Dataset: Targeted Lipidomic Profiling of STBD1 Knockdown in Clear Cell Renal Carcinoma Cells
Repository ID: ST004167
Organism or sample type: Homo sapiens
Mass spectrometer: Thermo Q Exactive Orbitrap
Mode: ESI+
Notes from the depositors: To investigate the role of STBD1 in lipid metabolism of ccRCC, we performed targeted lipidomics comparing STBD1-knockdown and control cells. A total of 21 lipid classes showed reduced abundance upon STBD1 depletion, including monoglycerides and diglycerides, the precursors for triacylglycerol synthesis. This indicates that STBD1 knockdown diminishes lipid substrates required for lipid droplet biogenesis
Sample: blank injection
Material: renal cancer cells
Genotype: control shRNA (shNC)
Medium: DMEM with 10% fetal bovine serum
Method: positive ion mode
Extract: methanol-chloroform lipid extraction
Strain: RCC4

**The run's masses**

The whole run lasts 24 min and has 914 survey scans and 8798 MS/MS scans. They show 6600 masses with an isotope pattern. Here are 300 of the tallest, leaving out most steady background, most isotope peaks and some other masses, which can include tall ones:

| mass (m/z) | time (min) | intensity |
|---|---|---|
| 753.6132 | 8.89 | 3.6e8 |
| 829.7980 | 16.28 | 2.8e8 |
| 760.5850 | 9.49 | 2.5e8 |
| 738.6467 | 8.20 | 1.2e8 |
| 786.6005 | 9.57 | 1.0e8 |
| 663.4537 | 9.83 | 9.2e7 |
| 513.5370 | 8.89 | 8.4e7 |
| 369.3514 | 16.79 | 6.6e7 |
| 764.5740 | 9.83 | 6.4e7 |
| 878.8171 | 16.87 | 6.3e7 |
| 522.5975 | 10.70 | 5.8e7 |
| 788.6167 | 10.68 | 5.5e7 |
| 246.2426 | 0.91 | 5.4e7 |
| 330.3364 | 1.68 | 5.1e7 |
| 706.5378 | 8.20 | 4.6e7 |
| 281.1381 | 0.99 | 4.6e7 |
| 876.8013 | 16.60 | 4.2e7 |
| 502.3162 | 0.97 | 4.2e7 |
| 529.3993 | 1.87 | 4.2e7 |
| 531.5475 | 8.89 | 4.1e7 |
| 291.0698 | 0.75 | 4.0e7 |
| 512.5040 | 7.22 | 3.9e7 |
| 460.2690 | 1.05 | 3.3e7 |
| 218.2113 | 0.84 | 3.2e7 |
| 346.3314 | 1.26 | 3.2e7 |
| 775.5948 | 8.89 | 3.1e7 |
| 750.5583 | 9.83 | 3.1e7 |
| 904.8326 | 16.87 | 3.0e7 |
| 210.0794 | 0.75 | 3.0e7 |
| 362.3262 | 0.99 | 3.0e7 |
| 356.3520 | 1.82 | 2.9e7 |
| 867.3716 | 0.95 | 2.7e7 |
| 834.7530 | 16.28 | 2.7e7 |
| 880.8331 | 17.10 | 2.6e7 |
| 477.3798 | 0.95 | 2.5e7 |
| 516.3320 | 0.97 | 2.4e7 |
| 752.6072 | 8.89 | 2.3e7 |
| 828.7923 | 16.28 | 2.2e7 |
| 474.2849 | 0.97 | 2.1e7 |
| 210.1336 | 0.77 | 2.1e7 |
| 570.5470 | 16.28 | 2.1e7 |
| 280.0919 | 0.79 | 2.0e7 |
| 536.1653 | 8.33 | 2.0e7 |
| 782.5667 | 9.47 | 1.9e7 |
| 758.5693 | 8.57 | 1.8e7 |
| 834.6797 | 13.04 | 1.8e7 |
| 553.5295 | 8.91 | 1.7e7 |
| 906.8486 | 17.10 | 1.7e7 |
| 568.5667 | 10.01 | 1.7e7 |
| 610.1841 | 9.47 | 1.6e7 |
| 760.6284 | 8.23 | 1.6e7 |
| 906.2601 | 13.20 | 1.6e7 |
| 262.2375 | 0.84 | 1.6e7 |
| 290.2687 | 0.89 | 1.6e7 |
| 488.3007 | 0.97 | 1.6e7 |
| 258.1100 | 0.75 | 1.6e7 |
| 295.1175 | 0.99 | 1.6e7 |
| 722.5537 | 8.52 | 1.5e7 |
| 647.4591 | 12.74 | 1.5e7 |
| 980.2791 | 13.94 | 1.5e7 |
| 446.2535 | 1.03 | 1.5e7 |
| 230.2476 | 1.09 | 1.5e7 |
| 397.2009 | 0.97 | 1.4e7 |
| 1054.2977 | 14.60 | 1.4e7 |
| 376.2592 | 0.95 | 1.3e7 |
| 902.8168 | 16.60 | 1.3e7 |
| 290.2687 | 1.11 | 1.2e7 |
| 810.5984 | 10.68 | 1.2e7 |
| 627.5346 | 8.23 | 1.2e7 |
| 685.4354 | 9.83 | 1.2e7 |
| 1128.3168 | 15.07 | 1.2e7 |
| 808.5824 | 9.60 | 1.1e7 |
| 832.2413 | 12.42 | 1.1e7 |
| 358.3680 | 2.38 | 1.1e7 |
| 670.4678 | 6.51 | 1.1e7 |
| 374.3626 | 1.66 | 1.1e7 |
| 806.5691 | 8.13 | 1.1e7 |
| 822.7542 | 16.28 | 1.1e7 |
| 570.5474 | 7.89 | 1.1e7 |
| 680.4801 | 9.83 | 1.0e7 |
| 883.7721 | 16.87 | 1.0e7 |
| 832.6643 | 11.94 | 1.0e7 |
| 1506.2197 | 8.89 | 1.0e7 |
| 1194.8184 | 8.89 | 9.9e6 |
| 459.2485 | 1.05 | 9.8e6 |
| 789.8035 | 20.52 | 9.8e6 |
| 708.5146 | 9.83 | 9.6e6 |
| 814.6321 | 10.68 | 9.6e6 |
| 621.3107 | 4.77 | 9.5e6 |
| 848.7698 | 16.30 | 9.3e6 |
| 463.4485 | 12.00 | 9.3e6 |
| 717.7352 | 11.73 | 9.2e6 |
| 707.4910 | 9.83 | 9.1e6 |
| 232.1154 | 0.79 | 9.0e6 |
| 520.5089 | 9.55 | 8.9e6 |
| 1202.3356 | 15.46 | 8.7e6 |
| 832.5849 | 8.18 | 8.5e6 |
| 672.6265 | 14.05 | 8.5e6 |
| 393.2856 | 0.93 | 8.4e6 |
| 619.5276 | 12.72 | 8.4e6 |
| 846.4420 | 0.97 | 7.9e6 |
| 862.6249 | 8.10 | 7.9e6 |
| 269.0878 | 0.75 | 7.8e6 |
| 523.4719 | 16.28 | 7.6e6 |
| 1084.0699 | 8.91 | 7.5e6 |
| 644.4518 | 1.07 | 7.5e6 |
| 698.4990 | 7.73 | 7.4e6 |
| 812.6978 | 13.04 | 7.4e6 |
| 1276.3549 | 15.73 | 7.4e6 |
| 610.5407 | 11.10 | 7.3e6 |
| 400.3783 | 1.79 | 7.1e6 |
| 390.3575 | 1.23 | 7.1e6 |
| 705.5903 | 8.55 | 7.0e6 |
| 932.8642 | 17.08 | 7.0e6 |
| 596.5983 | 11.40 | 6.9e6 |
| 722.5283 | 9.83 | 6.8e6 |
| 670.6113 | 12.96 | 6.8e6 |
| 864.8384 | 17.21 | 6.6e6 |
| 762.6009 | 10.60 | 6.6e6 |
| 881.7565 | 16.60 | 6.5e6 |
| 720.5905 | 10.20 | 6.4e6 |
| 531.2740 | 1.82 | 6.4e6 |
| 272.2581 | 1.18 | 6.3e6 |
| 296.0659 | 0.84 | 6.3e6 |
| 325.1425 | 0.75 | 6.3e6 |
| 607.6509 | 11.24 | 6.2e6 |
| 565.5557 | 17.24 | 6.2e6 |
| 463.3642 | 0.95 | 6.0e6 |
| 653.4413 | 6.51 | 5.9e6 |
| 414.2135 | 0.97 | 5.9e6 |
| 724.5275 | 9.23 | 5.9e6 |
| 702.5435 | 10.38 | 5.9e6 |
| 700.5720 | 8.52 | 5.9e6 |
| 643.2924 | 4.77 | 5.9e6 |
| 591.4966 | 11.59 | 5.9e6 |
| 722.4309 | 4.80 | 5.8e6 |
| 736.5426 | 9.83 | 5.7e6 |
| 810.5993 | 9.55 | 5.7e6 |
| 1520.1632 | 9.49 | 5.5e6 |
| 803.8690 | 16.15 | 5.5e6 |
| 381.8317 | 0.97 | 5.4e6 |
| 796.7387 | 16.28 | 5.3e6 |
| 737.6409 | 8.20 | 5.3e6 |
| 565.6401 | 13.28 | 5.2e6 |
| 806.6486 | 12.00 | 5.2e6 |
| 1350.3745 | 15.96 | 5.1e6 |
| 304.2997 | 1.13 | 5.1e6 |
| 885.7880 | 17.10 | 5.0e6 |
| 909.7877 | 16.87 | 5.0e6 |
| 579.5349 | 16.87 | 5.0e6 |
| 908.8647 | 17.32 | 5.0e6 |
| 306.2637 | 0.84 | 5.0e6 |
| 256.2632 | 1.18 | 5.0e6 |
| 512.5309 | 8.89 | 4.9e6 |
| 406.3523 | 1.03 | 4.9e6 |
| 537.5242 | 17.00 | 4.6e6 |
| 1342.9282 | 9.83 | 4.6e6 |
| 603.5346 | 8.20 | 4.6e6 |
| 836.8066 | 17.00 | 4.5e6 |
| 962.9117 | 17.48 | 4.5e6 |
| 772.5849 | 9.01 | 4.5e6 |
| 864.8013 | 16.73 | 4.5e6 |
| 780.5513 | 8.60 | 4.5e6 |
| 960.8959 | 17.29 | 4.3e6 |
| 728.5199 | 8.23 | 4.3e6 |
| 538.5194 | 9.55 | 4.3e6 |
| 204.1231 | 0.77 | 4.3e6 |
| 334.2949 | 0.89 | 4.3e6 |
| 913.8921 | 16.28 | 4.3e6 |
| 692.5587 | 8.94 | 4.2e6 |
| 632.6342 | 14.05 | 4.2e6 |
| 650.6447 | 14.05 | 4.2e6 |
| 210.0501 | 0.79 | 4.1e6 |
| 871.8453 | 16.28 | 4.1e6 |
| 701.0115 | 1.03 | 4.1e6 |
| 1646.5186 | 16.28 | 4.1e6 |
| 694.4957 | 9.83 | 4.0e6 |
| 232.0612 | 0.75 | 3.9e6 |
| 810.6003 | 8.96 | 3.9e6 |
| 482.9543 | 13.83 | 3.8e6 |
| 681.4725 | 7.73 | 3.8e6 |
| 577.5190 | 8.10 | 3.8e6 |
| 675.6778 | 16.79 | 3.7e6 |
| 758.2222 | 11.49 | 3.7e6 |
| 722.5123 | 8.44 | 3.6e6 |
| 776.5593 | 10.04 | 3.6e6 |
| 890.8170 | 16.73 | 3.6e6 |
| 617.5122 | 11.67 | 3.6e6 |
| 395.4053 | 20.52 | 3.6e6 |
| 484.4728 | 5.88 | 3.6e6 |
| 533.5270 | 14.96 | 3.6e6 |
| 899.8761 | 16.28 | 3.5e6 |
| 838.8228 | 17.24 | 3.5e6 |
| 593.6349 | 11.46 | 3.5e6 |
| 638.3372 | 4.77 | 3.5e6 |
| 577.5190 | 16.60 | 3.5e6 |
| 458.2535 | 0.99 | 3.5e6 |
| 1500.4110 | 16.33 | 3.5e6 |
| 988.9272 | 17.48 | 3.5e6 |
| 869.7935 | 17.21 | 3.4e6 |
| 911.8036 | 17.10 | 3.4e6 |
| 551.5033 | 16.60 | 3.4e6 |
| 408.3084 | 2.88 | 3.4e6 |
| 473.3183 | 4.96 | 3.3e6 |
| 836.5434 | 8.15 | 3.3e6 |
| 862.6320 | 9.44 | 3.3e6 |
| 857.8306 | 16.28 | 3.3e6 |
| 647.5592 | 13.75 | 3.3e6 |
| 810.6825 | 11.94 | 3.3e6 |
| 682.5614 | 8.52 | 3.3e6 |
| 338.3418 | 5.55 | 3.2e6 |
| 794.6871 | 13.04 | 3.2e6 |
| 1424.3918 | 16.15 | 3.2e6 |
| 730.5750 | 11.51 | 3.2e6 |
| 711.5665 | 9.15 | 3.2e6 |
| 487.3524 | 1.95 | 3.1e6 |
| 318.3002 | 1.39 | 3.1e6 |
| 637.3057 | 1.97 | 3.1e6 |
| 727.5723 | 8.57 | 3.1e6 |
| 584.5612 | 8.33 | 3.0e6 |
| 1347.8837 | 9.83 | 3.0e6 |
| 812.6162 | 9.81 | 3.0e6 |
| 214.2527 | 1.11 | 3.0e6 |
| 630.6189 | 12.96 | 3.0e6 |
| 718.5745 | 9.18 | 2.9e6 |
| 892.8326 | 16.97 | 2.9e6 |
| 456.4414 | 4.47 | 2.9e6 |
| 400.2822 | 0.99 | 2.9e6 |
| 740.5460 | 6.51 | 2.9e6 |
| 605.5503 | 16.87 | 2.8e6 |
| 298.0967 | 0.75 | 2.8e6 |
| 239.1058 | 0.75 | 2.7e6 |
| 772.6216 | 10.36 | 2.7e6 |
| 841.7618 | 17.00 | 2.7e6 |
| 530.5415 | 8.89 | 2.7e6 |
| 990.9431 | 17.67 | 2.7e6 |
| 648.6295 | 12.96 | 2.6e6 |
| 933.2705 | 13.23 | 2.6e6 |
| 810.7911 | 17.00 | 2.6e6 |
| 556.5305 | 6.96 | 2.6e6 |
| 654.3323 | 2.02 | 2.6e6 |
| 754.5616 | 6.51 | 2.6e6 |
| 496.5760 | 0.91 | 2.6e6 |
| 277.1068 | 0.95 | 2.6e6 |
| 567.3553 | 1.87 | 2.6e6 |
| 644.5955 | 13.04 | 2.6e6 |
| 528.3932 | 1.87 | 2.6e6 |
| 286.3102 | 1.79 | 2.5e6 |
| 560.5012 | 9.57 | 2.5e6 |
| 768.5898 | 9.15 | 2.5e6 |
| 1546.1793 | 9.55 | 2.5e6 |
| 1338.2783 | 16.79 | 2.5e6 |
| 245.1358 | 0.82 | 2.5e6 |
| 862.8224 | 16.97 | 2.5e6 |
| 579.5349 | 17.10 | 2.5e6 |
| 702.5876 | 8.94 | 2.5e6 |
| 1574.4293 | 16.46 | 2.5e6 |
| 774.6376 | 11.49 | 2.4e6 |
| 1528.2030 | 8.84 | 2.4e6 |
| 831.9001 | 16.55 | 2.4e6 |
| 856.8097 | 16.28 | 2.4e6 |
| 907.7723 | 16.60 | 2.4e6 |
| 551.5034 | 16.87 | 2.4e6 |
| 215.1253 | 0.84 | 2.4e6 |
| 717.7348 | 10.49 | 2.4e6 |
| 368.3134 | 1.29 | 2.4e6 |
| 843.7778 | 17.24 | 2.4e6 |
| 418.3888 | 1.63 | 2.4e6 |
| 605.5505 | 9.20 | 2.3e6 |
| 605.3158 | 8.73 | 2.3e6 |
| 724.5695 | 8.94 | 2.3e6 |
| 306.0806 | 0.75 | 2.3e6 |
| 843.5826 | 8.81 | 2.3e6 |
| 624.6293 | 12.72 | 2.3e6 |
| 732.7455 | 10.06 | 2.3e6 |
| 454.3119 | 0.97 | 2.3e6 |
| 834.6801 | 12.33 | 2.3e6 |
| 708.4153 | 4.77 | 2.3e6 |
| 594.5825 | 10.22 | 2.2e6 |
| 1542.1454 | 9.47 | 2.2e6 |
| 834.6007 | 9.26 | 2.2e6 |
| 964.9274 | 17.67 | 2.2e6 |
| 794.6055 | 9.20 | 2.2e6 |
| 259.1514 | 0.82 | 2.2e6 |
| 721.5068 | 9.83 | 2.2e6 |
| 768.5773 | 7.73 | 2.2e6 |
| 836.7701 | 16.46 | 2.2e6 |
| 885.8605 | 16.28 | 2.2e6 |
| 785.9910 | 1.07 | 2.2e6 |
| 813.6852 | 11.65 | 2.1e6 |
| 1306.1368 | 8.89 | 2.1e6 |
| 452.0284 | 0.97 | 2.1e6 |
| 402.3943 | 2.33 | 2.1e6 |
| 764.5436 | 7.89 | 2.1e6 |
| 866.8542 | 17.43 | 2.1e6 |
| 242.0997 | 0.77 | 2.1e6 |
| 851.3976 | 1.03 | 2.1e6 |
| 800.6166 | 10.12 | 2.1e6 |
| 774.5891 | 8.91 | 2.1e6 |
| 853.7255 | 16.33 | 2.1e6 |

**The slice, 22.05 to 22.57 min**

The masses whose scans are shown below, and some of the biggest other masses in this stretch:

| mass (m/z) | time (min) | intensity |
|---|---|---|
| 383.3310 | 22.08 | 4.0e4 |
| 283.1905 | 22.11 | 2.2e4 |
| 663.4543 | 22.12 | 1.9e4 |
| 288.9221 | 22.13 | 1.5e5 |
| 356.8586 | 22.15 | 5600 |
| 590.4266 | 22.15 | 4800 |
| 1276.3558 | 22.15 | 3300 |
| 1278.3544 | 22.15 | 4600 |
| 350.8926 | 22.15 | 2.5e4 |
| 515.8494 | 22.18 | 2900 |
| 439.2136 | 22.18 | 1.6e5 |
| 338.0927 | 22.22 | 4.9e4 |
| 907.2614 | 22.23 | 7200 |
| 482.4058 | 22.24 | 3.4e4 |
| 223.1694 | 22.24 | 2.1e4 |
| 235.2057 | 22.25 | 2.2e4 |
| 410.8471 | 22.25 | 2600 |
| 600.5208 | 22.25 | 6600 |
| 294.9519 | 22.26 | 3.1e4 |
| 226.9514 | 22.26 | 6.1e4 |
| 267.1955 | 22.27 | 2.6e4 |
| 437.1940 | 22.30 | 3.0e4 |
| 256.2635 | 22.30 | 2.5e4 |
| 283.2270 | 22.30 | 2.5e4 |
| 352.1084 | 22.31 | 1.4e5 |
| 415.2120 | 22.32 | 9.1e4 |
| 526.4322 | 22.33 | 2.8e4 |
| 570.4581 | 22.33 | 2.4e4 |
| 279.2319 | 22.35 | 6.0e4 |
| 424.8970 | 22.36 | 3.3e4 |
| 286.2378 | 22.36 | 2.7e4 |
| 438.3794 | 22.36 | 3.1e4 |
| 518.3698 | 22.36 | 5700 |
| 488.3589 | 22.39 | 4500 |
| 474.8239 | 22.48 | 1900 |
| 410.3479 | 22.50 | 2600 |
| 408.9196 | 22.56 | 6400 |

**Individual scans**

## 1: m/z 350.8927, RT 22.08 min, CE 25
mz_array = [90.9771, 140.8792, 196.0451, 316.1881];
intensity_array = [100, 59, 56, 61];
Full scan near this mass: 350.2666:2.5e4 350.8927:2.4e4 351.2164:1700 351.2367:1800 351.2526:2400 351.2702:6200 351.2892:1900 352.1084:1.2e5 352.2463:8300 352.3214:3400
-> Reads as inorganic or metal-containing ion. A better scan would help confirm this. Estimated probability 0.78.

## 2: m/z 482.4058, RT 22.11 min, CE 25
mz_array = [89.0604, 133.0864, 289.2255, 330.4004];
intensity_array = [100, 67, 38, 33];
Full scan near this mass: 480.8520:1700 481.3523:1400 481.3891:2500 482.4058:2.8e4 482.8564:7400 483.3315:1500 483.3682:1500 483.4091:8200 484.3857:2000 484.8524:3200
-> Ion C25H56NO7+, likely [M+NH4]+ of C25H52O7; structure open. Estimated probability 0.92. Class: Organooxygen compounds. A better scan would help confirm this.

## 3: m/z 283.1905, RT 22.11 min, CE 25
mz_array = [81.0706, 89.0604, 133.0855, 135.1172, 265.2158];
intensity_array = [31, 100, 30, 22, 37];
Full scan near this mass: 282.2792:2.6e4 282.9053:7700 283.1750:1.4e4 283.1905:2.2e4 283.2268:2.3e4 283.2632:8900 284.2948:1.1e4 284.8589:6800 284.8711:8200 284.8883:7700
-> Ion formula probably C16H27O4+. Estimated probability 0.66. The spectrum may be mixed.
Peaks: 135.1172 C10H15+; 81.0706 C6H9+

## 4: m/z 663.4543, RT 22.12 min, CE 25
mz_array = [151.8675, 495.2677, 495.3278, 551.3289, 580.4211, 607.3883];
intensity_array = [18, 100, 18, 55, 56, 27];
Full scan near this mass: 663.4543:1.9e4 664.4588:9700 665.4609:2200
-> [M+H]+ of C42H63O4P, probably Tris(2,4-di-tert-butylphenyl)phosphate, CC(C)(C)c1ccc(OP(=O)(Oc2ccc(C(C)(C)C)cc2C(C)(C)C)Oc2ccc(C(C)(C)C)cc2C(C)(C)C)c(C(C)(C)C)c1. Estimated probability 0.76. Class: Organic phosphoric acids and derivatives.
Ranked candidates for C42H63O4P [M+H]+: Tris(2,4-di-tert-butylphenyl)phosphate, CC(C)(C)c1ccc(OP(=O)(Oc2ccc(C(C)(C)C)cc2C(C)(C)C)Oc2ccc(C(C)(C)C)cc2C(C)(C)C)c(C(C)(C)C)c1 76%; tris(3,5-ditert-butylphenyl) phosphate, CC(C)(C)c1cc(OP(=O)(Oc2cc(C(C)(C)C)cc(C(C)(C)C)c2)Oc2cc(C(C)(C)C)cc(C(C)(C)C)c2)cc(C(C)(C)C)c1 4%; other 20%
Peaks: 495.2677 C30H40O4P+

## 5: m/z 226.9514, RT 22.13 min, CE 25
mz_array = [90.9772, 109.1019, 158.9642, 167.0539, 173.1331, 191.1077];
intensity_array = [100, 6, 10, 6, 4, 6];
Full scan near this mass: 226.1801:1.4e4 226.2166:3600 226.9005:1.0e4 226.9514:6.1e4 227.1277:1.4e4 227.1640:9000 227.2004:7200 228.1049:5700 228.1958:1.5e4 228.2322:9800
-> Reads as salt cluster ion. Estimated probability 0.97.

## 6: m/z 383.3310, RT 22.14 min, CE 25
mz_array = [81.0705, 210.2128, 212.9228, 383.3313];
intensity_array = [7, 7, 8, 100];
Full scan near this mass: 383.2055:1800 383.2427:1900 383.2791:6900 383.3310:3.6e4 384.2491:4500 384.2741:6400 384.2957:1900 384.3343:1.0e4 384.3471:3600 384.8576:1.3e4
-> Ion formula probably C27H43O+. A better scan would help confirm this.

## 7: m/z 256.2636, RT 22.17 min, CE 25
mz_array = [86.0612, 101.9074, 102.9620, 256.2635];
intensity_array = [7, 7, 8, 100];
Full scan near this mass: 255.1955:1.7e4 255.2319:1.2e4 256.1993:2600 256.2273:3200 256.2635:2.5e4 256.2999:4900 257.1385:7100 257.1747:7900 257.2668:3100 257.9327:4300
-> Ion formula probably C16H34NO+.

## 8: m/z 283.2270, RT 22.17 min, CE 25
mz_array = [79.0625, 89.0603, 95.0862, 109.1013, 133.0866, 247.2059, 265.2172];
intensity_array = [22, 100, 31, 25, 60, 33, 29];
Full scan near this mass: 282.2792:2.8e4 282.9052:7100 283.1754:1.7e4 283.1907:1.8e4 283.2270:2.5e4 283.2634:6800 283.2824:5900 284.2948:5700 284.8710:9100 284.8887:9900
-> Ion C17H31O3+, likely [M+H]+ of C17H30O3; structure open. Estimated probability 0.76. The spectrum may be mixed.
Peaks: 265.2172 C17H29O2+ loss of H2O; 247.2059 C17H27O+ loss of 2 H2O; 109.1013 C8H13+; 95.0862 C7H11+

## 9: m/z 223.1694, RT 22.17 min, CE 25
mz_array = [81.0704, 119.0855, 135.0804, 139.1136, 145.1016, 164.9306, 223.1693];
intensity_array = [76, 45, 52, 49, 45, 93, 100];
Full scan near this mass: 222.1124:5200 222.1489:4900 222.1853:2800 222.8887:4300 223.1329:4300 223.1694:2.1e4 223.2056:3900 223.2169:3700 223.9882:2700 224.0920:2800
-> Ion formula probably C14H23O2+. Estimated probability 0.67.
Ranked candidates for C14H22O2 [M+H]+: CC(C)C1CC=C2CCC(=O)CC2(C)C1O 12%; CC1=C(C=CC(C)C)C(C)(C)CC(O)C1=O 7%; other 81%
Peaks: 223.1693 C14H23O2+ (precursor); 145.1016 C11H13+; 135.0804 C9H11O+ loss of C5H12O; 119.0855 C9H11+; 81.0704 C6H9+

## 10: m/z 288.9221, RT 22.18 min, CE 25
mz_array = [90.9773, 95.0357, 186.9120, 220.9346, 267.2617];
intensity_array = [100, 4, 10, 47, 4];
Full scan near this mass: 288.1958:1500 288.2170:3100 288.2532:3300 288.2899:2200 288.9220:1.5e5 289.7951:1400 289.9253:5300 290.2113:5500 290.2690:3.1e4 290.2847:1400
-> Reads as inorganic or metal-containing ion. Estimated probability 0.65.

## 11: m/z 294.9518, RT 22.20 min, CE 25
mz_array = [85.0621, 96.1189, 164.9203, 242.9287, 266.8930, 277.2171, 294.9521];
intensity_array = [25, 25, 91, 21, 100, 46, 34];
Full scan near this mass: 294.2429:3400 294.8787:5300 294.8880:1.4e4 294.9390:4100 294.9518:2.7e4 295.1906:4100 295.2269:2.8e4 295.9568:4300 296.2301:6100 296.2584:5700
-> Reads as inorganic or metal-containing ion. A better scan would help confirm this. Estimated probability 0.78. The spectrum may be mixed.

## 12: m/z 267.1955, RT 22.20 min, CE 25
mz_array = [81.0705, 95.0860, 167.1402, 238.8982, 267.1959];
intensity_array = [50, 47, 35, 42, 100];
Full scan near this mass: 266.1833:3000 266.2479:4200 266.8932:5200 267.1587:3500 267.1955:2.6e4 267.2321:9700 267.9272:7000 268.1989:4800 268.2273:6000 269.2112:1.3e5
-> Ion formula probably C16H27O3+. Estimated probability 0.59.
Peaks: 267.1959 C16H27O3+ (precursor); 95.0860 C7H11+; 81.0705 C6H9+

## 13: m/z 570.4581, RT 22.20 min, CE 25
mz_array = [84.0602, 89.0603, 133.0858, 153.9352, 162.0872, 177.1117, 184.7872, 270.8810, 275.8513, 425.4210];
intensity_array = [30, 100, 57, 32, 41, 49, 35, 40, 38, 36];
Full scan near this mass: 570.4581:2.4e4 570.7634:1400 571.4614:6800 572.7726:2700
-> Ion formula probably C29H64NO9+. A better scan would help confirm this.

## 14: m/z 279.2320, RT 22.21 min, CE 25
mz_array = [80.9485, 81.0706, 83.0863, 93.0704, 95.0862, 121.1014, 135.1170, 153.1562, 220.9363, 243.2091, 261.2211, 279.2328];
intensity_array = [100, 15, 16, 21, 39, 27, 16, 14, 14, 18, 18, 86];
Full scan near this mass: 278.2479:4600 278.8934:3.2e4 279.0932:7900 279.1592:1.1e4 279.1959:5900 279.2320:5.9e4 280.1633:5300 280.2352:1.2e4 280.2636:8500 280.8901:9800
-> Composition C18H31O2+; not identified further. The spectrum may be mixed.

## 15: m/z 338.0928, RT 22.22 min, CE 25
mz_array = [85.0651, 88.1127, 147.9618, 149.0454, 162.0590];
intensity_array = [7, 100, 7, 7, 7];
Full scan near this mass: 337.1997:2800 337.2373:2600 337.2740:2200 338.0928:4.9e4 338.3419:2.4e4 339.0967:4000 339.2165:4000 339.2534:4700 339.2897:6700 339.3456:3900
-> By mass alone: 149.0454 C5H9O5+, 88.1127 C5H14N+, 85.0651 C5H9O+.

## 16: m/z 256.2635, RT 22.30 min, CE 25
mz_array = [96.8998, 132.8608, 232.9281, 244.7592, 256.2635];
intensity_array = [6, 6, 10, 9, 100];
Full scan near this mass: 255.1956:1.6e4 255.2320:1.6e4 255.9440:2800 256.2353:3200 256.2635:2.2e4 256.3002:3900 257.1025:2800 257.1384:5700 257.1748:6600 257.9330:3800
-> Ion formula probably C16H34NO+.

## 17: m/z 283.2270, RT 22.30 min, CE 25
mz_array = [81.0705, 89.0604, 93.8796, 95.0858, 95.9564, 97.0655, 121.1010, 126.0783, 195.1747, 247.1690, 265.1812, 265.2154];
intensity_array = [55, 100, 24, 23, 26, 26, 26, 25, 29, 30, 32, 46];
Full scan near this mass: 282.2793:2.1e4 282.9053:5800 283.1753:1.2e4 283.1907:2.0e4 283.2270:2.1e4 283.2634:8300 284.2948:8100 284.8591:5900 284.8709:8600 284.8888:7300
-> Ion formula probably C17H31O3+. Estimated probability 0.78. The spectrum may be mixed.
Ranked candidates for C17H30O3 [M+H]+: Listenolide, CCCCCCCCCCCC=C1C(=O)OC(C)C1O 6%; 5-hydroxy-3,4-dimethyl-5-undecylfuran-2-one, CCCCCCCCCCCC1(O)OC(=O)C(C)=C1C 4%; 3-[(E)-dodec-1-enyl]-4-hydroxy-5-methyloxolan-2-one, CCCCCCCCCCC=CC1C(=O)OC(C)C1O 4%; other 86%
Peaks: 195.1747 C13H23O+ loss of C4H8O2; 121.1010 C9H13+; 97.0655 C6H9O+; 95.0858 C7H11+; 81.0705 C6H9+

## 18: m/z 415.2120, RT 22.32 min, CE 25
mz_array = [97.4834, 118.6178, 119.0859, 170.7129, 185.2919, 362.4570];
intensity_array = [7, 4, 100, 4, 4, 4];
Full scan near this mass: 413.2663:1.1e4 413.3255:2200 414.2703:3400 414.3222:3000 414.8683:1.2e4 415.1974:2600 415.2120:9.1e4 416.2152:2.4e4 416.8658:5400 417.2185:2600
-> Ion formula probably C24H31O6+. A better scan would help confirm this. Estimated probability 0.87.
Peaks: 119.0859 C9H11+

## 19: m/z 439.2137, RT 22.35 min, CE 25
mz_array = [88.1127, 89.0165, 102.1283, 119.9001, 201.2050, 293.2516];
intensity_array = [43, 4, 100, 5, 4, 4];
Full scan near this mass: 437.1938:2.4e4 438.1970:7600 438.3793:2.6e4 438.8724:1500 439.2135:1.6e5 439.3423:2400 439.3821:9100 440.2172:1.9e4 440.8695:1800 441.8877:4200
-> By mass alone: 102.1283 C6H16N+, 88.1127 C5H14N+.

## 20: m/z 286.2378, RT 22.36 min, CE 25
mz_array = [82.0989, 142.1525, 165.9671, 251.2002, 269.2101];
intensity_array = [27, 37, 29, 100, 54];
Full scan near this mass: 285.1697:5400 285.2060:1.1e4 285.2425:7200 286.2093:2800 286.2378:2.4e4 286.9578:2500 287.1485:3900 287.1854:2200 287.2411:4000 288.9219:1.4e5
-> Ion formula probably C16H32NO3+.

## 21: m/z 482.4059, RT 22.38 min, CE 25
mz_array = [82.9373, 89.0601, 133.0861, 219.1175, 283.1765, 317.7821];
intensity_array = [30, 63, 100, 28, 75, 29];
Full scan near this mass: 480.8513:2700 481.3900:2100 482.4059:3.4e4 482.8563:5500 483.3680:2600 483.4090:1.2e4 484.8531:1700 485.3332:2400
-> Tentatively CCCCCCCCCCCCCOCCOCCOCCOCCOCCOCCO or a related isomer (C25H52O7, [M+NH4]+). Estimated probability 0.51.
Ranked candidates for C25H52O7 [M+NH4]+: CCCCCCCCCCCCCOCCOCCOCCOCCOCCOCCO 30%; other 70%
Peaks: 283.1765 C12H27O7+

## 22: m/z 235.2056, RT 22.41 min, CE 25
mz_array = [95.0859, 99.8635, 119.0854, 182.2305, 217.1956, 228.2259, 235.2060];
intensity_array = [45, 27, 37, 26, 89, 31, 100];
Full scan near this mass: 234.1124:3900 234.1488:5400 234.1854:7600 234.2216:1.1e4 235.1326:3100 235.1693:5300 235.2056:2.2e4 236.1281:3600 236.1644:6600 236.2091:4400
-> Composition C16H27O+; not identified further. Estimated probability 0.96.
Ranked candidates for C16H26O [M+H]+: C=C1C2CC(CC2C2CCCC(O)C2)C1(C)C 17%; 2-butyl-4-prop-2-enyl-1-oxaspiro[4.5]dec-3-ene, C=CCC1=CC(CCCC)OC12CCCCC2 11%; 2-butyl-3-prop-2-enyl-1-oxaspiro[4.5]dec-3-ene, C=CCC1=CC2(CCCCC2)OC1CCCC 9%; CCCC1OC2CCCCC2C2=CCCCC21 9%; CC12CCCC3CC1C1(CCCC1)C(O)C32C 7%; other 47%
Peaks: 235.2060 C16H27O+ (precursor); 217.1956 C16H25+ loss of H2O; 119.0854 C9H11+; 95.0859 C7H11+

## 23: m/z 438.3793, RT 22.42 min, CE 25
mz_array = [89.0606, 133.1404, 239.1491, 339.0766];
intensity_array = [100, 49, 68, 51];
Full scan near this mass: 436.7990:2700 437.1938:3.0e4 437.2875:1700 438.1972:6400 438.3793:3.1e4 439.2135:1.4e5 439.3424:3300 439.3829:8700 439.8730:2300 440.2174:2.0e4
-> Ion formula probably C23H52NO6+. A better scan would help confirm this. Estimated probability 0.73.
Ranked candidates for C23H48O6 [M+NH4]+: 2-[2-[2-[2-(2-tridecoxyethoxy)ethoxy]ethoxy]ethoxy]ethanol, CCCCCCCCCCCCCOCCOCCOCCOCCOCCO 25%; other 75%
Peaks: 239.1491 C10H23O6+

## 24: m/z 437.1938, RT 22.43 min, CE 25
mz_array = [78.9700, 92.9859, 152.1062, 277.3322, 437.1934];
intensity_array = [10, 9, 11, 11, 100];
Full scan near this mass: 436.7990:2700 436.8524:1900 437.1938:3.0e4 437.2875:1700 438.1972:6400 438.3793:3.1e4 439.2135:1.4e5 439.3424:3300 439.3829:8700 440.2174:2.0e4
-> Ion formula probably C24H30NaO6+. Another ion of the same compound would help confirm this.

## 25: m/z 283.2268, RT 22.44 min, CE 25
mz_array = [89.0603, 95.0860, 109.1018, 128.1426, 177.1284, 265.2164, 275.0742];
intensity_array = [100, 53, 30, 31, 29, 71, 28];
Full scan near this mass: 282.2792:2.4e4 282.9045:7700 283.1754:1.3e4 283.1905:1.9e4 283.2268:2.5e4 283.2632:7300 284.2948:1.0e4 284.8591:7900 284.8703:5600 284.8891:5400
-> Ion formula probably C17H31O3+. Estimated probability 0.88. The spectrum may be mixed.
Peaks: 109.1018 C8H13+; 95.0860 C7H11+

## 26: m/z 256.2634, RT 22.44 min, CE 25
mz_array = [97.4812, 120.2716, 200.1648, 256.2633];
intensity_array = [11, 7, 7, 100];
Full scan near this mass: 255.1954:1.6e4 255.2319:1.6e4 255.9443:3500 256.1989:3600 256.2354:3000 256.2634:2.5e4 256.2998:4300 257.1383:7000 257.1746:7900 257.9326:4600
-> Ion formula probably C16H34NO+. Another ion of the same compound would help confirm this.

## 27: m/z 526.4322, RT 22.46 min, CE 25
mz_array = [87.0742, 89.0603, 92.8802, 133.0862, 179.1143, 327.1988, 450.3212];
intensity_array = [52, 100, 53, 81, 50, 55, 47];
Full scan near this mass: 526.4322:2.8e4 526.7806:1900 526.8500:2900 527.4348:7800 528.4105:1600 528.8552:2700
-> Ion formula probably C27H60NO8+. A better scan would help confirm this.

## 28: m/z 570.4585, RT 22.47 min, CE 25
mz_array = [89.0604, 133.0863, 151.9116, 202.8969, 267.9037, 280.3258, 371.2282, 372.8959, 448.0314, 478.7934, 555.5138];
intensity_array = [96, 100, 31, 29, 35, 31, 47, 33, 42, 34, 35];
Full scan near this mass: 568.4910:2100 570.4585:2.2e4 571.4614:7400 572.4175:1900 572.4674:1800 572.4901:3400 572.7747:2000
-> Ion formula probably C29H64NO9+. A better scan would help confirm this. Much of the strong signal is not assigned to this ion.

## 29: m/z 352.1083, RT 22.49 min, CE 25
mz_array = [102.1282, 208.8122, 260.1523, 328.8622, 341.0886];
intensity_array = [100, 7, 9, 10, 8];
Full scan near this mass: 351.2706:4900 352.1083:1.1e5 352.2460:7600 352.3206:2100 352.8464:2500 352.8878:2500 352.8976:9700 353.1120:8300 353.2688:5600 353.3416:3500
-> By mass alone: 102.1282 C6H16N+. Candidate ion formulas, none certain: C9H22NO13+ 0.26.

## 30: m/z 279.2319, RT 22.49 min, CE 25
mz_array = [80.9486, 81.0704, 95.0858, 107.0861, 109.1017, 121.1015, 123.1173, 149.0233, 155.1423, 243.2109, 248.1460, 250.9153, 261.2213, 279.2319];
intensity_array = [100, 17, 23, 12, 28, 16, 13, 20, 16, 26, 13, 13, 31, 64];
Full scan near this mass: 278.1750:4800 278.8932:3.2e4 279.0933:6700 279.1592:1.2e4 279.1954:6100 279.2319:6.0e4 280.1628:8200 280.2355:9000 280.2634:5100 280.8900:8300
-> Composition C18H31O2+; not identified further. A better scan would help confirm this. The spectrum may be mixed.

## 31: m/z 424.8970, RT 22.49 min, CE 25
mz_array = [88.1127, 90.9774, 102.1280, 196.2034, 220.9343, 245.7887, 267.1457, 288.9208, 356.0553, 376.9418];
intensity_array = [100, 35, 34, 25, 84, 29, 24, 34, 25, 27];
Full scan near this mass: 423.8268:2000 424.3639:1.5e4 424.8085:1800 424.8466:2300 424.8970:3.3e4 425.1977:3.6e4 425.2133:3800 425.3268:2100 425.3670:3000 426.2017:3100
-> Reads as inorganic or metal-containing ion. Estimated probability 0.80. The spectrum may be mixed.

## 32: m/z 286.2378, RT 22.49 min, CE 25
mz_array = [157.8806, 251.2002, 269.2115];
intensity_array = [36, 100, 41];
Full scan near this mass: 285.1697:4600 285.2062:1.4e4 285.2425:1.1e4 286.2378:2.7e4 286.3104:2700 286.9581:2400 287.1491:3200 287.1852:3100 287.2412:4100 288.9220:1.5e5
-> Ion formula probably C16H32NO3+.

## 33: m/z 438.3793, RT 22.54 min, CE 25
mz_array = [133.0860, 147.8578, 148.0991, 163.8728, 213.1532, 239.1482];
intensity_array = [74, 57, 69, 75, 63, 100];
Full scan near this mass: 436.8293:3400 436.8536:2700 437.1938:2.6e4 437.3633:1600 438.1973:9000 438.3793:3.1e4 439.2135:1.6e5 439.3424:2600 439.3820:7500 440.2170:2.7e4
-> Ion formula probably C23H52NO6+. A better scan would help confirm this.

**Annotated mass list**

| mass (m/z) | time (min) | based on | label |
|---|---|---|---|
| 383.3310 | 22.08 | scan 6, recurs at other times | tentatively C27H43O+ (perhaps background, or a peak's tail) |
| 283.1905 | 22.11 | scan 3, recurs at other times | tentatively C16H27O4+ (the spectrum may be mixed) (perhaps background, or a peak's tail) |
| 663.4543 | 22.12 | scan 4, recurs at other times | likely Tris(2,4-di-tert-butylphenyl)phosphate, C42H63O4P [M+H]+, usually a lab contaminant (perhaps background, or a peak's tail) |
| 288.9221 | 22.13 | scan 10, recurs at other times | probably an inorganic or metal-containing ion (perhaps background, or a peak's tail) |
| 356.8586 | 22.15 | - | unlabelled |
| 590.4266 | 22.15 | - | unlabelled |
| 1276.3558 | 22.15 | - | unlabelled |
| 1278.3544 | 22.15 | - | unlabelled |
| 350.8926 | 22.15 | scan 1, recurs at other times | probably an inorganic or metal-containing ion (perhaps background, or a peak's tail) |
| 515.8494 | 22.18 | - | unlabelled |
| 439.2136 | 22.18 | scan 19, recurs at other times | unlabelled (perhaps background, or a peak's tail) |
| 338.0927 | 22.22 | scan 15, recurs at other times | unlabelled (perhaps background, or a peak's tail) |
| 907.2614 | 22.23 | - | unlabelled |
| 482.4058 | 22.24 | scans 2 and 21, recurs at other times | tentatively CCCCCCCCCCCCCOCCOCCOCCOCCOCCOCCO or an isomer, C25H52O7 [M+NH4]+, usually a lab contaminant (perhaps background, or a peak's tail) |
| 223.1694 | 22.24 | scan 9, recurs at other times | tentatively C14H23O2+ (perhaps background, or a peak's tail) |
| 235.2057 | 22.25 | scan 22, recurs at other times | C16H27O+ (perhaps background, or a peak's tail) |
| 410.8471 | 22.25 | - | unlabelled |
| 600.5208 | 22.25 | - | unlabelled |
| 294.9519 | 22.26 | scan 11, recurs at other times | probably an inorganic or metal-containing ion (perhaps background, or a peak's tail) |
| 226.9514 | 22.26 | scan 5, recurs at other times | probably a salt cluster ion (perhaps background, or a peak's tail) |
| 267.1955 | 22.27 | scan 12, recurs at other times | tentatively C16H27O3+ (perhaps background, or a peak's tail) |
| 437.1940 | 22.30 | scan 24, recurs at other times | tentatively C24H30NaO6+ (perhaps background, or a peak's tail) |
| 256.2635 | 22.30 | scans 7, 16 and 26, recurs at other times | tentatively C16H34NO+ (perhaps background, or a peak's tail) |
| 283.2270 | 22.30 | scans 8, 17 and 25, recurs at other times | probably C17H30O3 [M+H]+ (the spectrum may be mixed) (perhaps background, or a peak's tail) |
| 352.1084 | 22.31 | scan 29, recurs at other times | unlabelled (perhaps background, or a peak's tail) |
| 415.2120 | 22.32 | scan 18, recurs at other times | tentatively C24H31O6+ (perhaps background, or a peak's tail) |
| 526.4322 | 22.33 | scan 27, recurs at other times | tentatively C27H60NO8+ (perhaps background, or a peak's tail) |
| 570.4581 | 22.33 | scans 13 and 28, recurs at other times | tentatively C29H64NO9+ (perhaps background, or a peak's tail) |
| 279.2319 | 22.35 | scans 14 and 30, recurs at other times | probably C18H31O2+ (the spectrum may be mixed) (perhaps background, or a peak's tail) |
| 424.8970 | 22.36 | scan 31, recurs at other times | probably an inorganic or metal-containing ion (perhaps background, or a peak's tail) |
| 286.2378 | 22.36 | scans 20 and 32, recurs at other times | tentatively C16H32NO3+ (perhaps background, or a peak's tail) |
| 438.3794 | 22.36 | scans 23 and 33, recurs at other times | tentatively C23H52NO6+ (perhaps background, or a peak's tail) |
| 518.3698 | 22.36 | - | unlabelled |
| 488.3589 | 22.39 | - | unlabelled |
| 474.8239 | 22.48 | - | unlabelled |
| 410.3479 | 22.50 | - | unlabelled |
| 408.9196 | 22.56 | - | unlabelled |